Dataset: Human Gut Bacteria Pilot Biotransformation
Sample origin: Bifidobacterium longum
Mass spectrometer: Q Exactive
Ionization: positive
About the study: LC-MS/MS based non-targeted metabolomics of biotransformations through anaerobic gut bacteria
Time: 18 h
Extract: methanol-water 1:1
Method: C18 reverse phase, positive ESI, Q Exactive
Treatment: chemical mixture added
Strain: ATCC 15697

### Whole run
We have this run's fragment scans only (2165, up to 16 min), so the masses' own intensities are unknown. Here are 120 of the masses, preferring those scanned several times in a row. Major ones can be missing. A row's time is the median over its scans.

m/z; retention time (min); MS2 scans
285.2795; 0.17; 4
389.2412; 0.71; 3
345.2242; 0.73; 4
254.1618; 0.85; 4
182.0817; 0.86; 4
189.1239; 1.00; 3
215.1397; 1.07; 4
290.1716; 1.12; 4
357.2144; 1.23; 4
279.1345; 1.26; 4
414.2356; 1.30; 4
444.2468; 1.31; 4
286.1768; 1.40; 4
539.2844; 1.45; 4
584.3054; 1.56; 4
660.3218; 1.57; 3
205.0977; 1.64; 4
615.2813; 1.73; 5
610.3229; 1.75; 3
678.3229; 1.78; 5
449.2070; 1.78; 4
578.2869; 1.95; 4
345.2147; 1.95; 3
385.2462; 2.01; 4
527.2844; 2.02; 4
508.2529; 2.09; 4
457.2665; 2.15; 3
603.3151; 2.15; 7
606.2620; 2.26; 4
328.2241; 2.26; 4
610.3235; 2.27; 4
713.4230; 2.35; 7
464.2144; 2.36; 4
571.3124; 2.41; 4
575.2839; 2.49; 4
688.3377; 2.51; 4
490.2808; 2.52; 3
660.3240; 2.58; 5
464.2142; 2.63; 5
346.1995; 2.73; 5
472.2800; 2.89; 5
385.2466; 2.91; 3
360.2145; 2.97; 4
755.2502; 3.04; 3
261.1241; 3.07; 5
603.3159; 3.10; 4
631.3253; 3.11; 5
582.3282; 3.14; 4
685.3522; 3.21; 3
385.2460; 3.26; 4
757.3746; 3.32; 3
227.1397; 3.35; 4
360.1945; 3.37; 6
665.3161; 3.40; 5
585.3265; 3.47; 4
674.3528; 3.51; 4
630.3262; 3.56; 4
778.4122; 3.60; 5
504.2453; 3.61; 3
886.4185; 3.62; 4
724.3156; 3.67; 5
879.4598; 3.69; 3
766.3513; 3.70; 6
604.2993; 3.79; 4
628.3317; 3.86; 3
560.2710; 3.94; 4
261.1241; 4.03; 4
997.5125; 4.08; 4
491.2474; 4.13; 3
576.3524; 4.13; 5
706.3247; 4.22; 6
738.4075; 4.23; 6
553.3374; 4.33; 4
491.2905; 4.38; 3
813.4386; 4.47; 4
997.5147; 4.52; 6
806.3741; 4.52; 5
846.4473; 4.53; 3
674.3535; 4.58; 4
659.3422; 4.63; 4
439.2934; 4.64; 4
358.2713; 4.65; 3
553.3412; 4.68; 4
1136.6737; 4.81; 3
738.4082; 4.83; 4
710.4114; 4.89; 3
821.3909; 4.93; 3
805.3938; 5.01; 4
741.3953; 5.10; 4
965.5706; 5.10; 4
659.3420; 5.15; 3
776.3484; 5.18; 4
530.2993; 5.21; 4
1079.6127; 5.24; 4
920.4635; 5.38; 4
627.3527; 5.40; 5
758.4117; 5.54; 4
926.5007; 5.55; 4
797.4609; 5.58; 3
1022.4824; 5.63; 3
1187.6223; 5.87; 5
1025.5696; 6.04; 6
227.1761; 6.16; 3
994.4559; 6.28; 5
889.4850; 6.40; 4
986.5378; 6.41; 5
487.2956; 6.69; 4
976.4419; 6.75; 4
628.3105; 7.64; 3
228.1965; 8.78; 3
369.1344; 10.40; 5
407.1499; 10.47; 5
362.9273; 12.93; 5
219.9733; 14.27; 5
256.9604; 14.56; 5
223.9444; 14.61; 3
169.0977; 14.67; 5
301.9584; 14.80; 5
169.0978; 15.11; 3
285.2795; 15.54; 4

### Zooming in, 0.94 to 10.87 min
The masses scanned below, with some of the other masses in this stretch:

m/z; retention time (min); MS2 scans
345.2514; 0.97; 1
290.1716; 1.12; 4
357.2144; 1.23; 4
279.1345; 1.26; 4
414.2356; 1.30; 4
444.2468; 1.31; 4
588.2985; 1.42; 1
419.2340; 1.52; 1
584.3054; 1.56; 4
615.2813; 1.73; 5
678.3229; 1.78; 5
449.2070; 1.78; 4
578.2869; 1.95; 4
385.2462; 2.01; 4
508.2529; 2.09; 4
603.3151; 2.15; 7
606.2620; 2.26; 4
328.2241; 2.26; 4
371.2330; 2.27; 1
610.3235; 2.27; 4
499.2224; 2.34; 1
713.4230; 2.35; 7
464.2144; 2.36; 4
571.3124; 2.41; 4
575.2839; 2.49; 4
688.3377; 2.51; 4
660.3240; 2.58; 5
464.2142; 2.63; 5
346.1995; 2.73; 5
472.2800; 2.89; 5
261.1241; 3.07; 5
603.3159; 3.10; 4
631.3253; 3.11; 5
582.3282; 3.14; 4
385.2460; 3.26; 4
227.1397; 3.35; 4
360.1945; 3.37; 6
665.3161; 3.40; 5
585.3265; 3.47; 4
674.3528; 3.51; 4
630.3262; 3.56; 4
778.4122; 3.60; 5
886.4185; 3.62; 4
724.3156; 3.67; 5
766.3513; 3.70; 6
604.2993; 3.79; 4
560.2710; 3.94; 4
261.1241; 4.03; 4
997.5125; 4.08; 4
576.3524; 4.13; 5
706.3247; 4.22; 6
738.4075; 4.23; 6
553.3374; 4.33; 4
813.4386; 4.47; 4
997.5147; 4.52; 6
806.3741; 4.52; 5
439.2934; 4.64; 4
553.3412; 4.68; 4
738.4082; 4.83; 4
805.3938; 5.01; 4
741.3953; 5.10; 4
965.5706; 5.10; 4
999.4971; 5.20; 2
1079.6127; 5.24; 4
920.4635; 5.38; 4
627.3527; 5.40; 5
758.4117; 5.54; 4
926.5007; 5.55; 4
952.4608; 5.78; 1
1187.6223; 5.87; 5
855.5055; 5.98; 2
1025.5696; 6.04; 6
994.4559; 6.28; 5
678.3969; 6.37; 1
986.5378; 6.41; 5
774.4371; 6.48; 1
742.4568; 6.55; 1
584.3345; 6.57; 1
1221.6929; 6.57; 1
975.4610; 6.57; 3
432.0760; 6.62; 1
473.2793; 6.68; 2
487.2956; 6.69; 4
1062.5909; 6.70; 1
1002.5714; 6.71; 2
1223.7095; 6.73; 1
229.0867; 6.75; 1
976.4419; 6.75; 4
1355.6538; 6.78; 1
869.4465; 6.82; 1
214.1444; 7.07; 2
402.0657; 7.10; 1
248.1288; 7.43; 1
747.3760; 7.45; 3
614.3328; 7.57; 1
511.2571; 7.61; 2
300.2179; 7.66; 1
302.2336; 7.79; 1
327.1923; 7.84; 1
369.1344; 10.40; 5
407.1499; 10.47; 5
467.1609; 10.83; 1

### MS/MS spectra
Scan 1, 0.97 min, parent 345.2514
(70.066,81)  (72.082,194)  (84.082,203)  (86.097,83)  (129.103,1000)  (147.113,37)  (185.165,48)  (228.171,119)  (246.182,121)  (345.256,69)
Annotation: Likely formula C16H32N4O4 ([M+H]+, ion C16H33N4O4+). This scan alone may not settle the call.
Chance of each structure for C16H32N4O4 [M+H]+:
  Lys-Val-Val, CC(C)C(NC(=O)C(NC(=O)C(N)CCCCN)C(C)C)C(=O)O (32%)
  not listed (68%)

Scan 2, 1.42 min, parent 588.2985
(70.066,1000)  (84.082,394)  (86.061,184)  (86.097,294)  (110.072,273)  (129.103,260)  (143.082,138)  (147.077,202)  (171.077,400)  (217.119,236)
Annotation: Fragments with one fitting formula: 171.077 C7H11N2O3+, 129.103 C6H13N2O+, 110.072 C5H8N3+, 86.097 C5H12N+, 84.082 C5H10N+. Commonly read as 110.072 (histidine immonium), 86.097 (leucine or isoleucine immonium), 84.082 (lysine or pipecolate immonium), though other structures fit.

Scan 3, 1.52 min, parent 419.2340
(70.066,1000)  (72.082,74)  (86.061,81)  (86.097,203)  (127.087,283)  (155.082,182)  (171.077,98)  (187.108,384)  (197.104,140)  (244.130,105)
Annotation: Ion formula probably C18H35N4O5S+. This spectrum alone may not be enough to confirm it.

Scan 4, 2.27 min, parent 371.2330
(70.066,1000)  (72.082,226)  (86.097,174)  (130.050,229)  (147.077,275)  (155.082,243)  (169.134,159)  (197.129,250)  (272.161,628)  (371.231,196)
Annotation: Fragments with one fitting formula: 169.134 C9H17N2O+, 155.082 C7H11N2O2+, 147.077 C5H11N2O3+, 130.050 C5H8NO3+, 86.097 C5H12N+. Commonly read as 86.097 (leucine or isoleucine immonium), though other structures fit.

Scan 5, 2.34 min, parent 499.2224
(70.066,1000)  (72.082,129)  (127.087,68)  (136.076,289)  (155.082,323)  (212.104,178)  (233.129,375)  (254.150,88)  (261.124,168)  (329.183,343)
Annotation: Fragments with one fitting formula: 155.082 C7H11N2O2+, 136.076 C8H10NO+, 127.087 C6H11N2O+. Commonly read as 136.076 (tyrosine immonium), though other structures fit.

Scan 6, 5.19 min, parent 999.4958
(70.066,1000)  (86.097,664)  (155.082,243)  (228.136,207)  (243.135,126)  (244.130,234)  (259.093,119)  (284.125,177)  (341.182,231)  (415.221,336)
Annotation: Fragments with one fitting formula: 155.082 C7H11N2O2+, 86.097 C5H12N+. Commonly read as 86.097 (leucine or isoleucine immonium), though other structures fit.

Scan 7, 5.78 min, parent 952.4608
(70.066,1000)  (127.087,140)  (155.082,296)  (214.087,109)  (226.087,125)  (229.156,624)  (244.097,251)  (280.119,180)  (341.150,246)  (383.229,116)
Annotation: Fragments with one fitting formula: 155.082 C7H11N2O2+, 127.087 C6H11N2O+.

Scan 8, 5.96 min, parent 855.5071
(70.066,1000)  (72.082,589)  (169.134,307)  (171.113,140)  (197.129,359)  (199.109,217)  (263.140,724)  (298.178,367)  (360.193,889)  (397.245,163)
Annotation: Fragments with one fitting formula: 169.134 C9H17N2O+.

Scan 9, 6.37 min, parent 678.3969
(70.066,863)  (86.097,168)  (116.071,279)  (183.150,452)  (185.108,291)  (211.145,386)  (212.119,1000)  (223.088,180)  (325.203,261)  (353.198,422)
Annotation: Fragments with one fitting formula: 116.071 C5H10NO2+, 86.097 C5H12N+. Commonly read as 86.097 (leucine or isoleucine immonium), though other structures fit.

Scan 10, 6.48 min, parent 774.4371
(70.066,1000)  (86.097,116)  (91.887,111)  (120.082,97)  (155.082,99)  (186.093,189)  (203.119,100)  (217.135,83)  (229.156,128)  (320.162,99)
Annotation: Fragments with one fitting formula: 155.082 C7H11N2O2+, 120.082 C8H10N+, 86.097 C5H12N+.

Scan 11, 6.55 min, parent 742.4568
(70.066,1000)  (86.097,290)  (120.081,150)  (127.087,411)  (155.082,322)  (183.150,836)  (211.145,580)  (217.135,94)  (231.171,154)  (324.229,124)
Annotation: Fragments with one fitting formula: 155.082 C7H11N2O2+, 127.087 C6H11N2O+, 120.081 C8H10N+, 86.097 C5H12N+. Commonly read as 120.081 (phenylalanine immonium), 86.097 (leucine or isoleucine immonium), though other structures fit.

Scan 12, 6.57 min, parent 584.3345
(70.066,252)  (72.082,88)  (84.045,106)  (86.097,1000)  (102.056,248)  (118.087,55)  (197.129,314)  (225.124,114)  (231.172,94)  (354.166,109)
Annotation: Fragments with one fitting formula: 118.087 C5H12NO2+, 102.056 C4H8NO2+, 86.097 C5H12N+, 84.045 C4H6NO+. Commonly read as 86.097 (leucine or isoleucine immonium), though other structures fit. Ranked ion formulas (unconfirmed): C32H46N3O7+ 0.34.

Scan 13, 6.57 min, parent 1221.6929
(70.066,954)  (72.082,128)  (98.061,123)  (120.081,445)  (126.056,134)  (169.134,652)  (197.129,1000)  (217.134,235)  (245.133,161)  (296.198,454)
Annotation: Fragments with one fitting formula: 169.134 C9H17N2O+, 126.056 C6H8NO2+, 120.081 C8H10N+. Commonly read as 120.081 (phenylalanine immonium), though other structures fit.

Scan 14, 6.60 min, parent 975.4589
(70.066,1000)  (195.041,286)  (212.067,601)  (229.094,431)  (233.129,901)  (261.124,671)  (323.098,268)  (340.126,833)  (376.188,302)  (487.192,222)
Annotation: Likely formula C47H62N10O13 ([M+H]+, ion C47H63N10O13+). Class: Polypeptides.

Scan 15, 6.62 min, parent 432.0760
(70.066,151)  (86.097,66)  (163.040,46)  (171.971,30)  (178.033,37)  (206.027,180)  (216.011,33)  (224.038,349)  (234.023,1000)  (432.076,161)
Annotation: Ranked ion formulas (unconfirmed): C20H18NO8S+ 0.85.

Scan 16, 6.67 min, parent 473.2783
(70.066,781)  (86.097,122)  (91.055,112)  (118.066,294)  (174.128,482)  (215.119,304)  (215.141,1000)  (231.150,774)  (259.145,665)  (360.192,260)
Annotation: Ion formula probably C25H37N4O5+.

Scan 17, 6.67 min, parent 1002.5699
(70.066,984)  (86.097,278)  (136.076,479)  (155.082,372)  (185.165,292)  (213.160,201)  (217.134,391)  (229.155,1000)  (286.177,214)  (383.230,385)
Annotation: Peaks explained: 229.155 C11H21N2O3+, 217.134 C13H17N2O+, 136.076 C8H10NO+, 70.066 C4H8N+. Ion formula probably C52H76N9O11+.

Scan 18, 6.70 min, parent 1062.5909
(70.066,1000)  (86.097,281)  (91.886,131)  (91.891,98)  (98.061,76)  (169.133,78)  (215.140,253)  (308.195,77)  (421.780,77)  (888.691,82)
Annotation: Fragments with one fitting formula: 86.097 C5H12N+. Commonly read as 86.097 (leucine or isoleucine immonium), though other structures fit.

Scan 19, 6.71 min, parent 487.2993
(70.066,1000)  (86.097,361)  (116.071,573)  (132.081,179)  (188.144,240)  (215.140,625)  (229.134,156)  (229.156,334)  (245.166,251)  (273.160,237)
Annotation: Ion formula probably C20H39N8O6+. This spectrum alone may not be enough to confirm it.

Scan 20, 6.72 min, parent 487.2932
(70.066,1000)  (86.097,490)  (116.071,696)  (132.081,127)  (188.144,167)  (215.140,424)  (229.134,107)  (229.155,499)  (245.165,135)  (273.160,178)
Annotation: Likely formula C26H38N4O5 ([M+H]+, ion C26H39N4O5+). This scan alone may not settle the call.

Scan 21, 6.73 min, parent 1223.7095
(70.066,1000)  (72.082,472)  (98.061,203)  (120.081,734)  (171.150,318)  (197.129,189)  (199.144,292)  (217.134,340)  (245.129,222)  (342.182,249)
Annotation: Ion formula probably C60H95N12O15+.

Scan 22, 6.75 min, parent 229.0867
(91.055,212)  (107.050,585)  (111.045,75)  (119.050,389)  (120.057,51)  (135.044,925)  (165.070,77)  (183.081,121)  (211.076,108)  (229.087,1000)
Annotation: Neutral losses: H2O to 211.076, CH2O2 to 183.081. [M+H]+ of C14H12O3, probably O=C1C=C(C=Cc2ccc(O)cc2)C=C(O)C1. Class: Stilbenes.
Chance of each structure for C14H12O3 [M+H]+:
  O=C1C=C(C=Cc2ccc(O)cc2)C=C(O)C1 (75%)
  not listed (25%)

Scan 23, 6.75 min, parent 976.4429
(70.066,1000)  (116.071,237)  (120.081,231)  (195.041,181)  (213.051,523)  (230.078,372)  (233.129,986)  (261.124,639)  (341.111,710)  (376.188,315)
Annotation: Ion formula probably C47H62N9O14+. Class: Polypeptides.

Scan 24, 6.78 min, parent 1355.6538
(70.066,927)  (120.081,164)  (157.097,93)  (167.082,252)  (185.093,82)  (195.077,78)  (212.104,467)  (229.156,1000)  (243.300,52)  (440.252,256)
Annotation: Fragments with one fitting formula: 167.082 C8H11N2O2+, 157.097 C7H13N2O2+, 120.081 C8H10N+. Commonly read as 120.081 (phenylalanine immonium), though other structures fit.

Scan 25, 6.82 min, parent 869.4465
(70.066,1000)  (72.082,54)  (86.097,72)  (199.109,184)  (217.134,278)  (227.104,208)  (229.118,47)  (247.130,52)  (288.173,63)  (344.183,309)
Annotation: Likely formula C42H60N8O12 ([M+H]+, ion C42H61N8O12+).

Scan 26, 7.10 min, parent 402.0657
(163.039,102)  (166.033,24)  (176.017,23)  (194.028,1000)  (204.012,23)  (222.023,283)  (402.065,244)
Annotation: Ion formula probably C19H16NO7S+.

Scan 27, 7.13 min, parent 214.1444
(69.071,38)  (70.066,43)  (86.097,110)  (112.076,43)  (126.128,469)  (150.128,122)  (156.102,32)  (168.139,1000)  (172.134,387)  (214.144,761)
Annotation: Assigned product ions: 172.134 C9H18NO2+, 168.139 C10H18NO+, 150.128 C10H16N+, 126.128 C8H16N+. Likely formula C11H19NO3 ([M+H]+, ion C11H20NO3+).
Chance of each structure for C11H19NO3 [M+H]+:
  4-methyl-2-[[(Z)-4-oxopent-2-en-2-yl]amino]pentanoic acid, CC(=O)C=C(C)NC(CC(C)C)C(=O)O (30%)
  CCC(C)C(NC(C)=CC(C)=O)C(=O)O (in silico) (3%)
  not listed (67%)

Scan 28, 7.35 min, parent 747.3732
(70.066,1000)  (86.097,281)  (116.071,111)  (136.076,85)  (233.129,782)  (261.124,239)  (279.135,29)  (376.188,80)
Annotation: Composition C39H51N6O9+; not identified further. Class: Polypeptides.

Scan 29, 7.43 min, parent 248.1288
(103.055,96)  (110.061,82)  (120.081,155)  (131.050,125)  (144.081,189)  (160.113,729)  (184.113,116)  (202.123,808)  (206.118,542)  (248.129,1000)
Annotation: Peaks explained: 202.123 C13H16NO+, 160.113 C11H14N+. Likely formula C14H17NO3 ([M+H]+, ion C14H18NO3+). Class: Carboxylic acids and derivatives.
Chance of each structure for C14H17NO3 [M+H]+:
  2-(4-oxopent-2-en-2-ylamino)-3-phenylpropanoic acid, CC(=O)C=C(C)NC(Cc1ccccc1)C(=O)O (44%)
  not listed (56%)

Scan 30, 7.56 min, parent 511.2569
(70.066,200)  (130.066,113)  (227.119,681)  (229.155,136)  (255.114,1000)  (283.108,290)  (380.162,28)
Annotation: Likely formula C27H34N4O6 ([M+H]+, ion C27H35N4O6+).

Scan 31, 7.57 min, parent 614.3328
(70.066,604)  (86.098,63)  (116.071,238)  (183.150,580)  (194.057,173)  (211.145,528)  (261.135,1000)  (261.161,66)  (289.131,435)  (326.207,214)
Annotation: Ion formula probably C30H44N7O7+.

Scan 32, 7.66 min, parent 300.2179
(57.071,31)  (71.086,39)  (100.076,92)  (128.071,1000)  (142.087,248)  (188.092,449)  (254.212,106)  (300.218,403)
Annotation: Likely formula C16H29NO4 ([M+H]+, ion C16H30NO4+). Class: Carboxylic acids and derivatives.
Chance of each structure for C16H29NO4 [M+H]+:
  4-(2-ethylhexoxy)-4-oxo-2-pyrrolidin-1-ylbutanoic acid, CCCCC(CC)COC(=O)CC(C(=O)O)N1CCCC1 (22%)
  CCCCC(CC)COC(=O)CCN1CCCC1C(=O)O (in silico) (8%)
  not listed (70%)

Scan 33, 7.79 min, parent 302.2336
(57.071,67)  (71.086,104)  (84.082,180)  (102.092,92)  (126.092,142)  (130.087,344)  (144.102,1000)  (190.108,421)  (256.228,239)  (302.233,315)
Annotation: Likely formula C16H31NO4 ([M+H]+, ion C16H32NO4+). Class: Carboxylic acids and derivatives.

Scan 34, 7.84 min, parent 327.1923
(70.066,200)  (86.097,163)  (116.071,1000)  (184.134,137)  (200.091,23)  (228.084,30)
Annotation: Fragments: 184.134 C10H18NO2+, 116.071 C5H10NO2+, 86.097 C5H12N+, 70.066 C4H8N+. Likely formula C16H26N2O5 ([M+H]+, ion C16H27N2O5+). Class: Carboxylic acids and derivatives.

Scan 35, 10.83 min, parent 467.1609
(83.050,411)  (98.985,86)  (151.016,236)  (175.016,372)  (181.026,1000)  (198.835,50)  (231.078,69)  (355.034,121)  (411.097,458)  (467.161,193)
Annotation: Ion formula probably C19H33O9P2+.

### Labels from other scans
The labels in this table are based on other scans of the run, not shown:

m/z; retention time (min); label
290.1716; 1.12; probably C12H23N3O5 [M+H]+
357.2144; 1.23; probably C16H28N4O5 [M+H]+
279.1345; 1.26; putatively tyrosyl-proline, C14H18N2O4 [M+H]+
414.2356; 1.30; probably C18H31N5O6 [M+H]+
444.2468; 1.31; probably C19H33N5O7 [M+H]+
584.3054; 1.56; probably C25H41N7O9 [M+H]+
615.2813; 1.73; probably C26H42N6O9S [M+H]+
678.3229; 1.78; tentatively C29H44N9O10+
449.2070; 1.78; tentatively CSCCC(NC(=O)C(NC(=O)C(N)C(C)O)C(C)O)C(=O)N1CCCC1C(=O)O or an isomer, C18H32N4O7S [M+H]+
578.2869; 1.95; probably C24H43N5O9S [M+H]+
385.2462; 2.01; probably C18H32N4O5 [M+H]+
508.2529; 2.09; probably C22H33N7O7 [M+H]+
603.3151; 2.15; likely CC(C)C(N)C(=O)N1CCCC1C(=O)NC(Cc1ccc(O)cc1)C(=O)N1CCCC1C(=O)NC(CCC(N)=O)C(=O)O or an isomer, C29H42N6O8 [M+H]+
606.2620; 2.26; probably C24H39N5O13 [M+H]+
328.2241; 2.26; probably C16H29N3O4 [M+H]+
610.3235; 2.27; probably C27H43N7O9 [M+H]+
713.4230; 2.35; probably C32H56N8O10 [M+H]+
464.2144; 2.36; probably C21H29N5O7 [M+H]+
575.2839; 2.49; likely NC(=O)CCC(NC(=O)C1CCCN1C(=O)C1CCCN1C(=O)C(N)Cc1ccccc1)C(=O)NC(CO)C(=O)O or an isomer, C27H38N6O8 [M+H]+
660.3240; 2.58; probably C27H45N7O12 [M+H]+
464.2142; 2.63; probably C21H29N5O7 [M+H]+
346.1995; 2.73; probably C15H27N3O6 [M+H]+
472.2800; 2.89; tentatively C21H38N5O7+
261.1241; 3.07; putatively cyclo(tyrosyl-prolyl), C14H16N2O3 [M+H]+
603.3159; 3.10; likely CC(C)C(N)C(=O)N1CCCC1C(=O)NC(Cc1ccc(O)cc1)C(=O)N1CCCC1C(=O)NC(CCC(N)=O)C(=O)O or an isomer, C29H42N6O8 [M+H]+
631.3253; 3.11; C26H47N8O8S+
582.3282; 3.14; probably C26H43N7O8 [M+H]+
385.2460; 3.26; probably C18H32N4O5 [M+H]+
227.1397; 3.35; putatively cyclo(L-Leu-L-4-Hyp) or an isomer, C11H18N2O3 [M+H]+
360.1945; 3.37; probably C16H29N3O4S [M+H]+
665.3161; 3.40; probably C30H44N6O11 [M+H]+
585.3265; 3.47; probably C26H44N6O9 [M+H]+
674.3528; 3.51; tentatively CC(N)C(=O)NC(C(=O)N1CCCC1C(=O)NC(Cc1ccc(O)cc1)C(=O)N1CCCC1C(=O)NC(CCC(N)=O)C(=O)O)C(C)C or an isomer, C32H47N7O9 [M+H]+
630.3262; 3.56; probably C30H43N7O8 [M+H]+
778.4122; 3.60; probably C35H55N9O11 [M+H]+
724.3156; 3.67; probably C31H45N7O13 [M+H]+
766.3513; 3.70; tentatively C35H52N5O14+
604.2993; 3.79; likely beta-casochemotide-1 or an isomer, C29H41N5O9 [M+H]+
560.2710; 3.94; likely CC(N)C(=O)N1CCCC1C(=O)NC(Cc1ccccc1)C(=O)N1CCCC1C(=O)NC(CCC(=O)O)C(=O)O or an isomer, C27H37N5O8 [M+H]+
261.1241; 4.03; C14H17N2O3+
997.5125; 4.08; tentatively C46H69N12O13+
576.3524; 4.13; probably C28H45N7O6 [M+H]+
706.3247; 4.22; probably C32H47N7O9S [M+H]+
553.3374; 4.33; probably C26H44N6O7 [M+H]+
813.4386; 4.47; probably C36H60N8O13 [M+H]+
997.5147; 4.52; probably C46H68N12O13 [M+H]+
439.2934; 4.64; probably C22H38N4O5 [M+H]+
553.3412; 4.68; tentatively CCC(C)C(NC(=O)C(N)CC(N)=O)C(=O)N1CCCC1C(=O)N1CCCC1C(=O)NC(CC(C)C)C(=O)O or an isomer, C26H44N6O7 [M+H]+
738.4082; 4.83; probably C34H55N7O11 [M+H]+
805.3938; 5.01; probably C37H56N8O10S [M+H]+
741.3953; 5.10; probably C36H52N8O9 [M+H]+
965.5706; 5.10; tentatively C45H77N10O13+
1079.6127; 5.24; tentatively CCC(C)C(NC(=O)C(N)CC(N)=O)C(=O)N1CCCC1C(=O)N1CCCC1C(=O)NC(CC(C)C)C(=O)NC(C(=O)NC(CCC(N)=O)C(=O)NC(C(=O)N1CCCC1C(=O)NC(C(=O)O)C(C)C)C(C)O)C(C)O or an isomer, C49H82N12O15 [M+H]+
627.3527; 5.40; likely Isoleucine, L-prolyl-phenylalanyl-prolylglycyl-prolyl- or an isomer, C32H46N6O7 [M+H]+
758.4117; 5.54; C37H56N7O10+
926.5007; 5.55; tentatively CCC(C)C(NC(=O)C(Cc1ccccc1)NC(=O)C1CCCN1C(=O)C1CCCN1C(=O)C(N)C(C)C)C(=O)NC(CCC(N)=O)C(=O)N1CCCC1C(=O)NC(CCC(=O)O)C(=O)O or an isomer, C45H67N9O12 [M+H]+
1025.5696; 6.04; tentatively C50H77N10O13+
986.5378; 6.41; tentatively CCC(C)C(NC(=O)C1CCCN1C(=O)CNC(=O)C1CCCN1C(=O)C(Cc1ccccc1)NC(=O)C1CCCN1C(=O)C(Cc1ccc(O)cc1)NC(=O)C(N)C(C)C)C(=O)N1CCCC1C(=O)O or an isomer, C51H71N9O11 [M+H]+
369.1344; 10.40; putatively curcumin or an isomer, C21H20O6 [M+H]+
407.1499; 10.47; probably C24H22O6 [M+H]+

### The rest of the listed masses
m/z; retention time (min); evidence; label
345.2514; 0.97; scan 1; probably C16H32N4O4 [M+H]+
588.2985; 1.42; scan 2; unlabelled
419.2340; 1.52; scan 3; tentatively C18H35N4O5S+
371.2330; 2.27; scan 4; unlabelled
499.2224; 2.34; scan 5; unlabelled
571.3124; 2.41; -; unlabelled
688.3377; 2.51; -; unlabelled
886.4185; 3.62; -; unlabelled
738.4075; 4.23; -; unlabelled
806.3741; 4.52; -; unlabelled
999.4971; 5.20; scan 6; unlabelled
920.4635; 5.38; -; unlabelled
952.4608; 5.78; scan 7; unlabelled
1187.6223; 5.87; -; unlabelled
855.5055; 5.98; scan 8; unlabelled
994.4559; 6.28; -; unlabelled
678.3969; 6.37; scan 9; unlabelled
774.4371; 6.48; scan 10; unlabelled
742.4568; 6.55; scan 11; unlabelled
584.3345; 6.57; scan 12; unlabelled
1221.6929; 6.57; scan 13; unlabelled
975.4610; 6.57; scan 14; probably C47H62N10O13 [M+H]+
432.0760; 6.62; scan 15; unlabelled
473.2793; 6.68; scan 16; tentatively C25H37N4O5+
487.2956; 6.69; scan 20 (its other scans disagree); probably C26H38N4O5 [M+H]+
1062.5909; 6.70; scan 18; unlabelled
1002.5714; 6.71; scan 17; tentatively C52H76N9O11+
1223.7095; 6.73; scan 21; tentatively C60H95N12O15+
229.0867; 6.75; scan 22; likely O=C1C=C(C=Cc2ccc(O)cc2)C=C(O)C1, C14H12O3 [M+H]+
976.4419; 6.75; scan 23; tentatively C47H62N9O14+
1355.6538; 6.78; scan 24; unlabelled
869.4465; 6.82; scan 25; probably C42H60N8O12 [M+H]+
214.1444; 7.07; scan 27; probably C11H19NO3 [M+H]+
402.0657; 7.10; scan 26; tentatively C19H16NO7S+
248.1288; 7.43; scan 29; probably C14H17NO3 [M+H]+
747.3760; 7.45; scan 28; C39H51N6O9+
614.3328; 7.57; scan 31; tentatively C30H44N7O7+
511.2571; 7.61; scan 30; probably C27H34N4O6 [M+H]+
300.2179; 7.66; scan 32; probably C16H29NO4 [M+H]+
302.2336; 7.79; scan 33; probably C16H31NO4 [M+H]+
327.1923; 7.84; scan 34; probably C16H26N2O5 [M+H]+
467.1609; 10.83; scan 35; tentatively C19H33O9P2+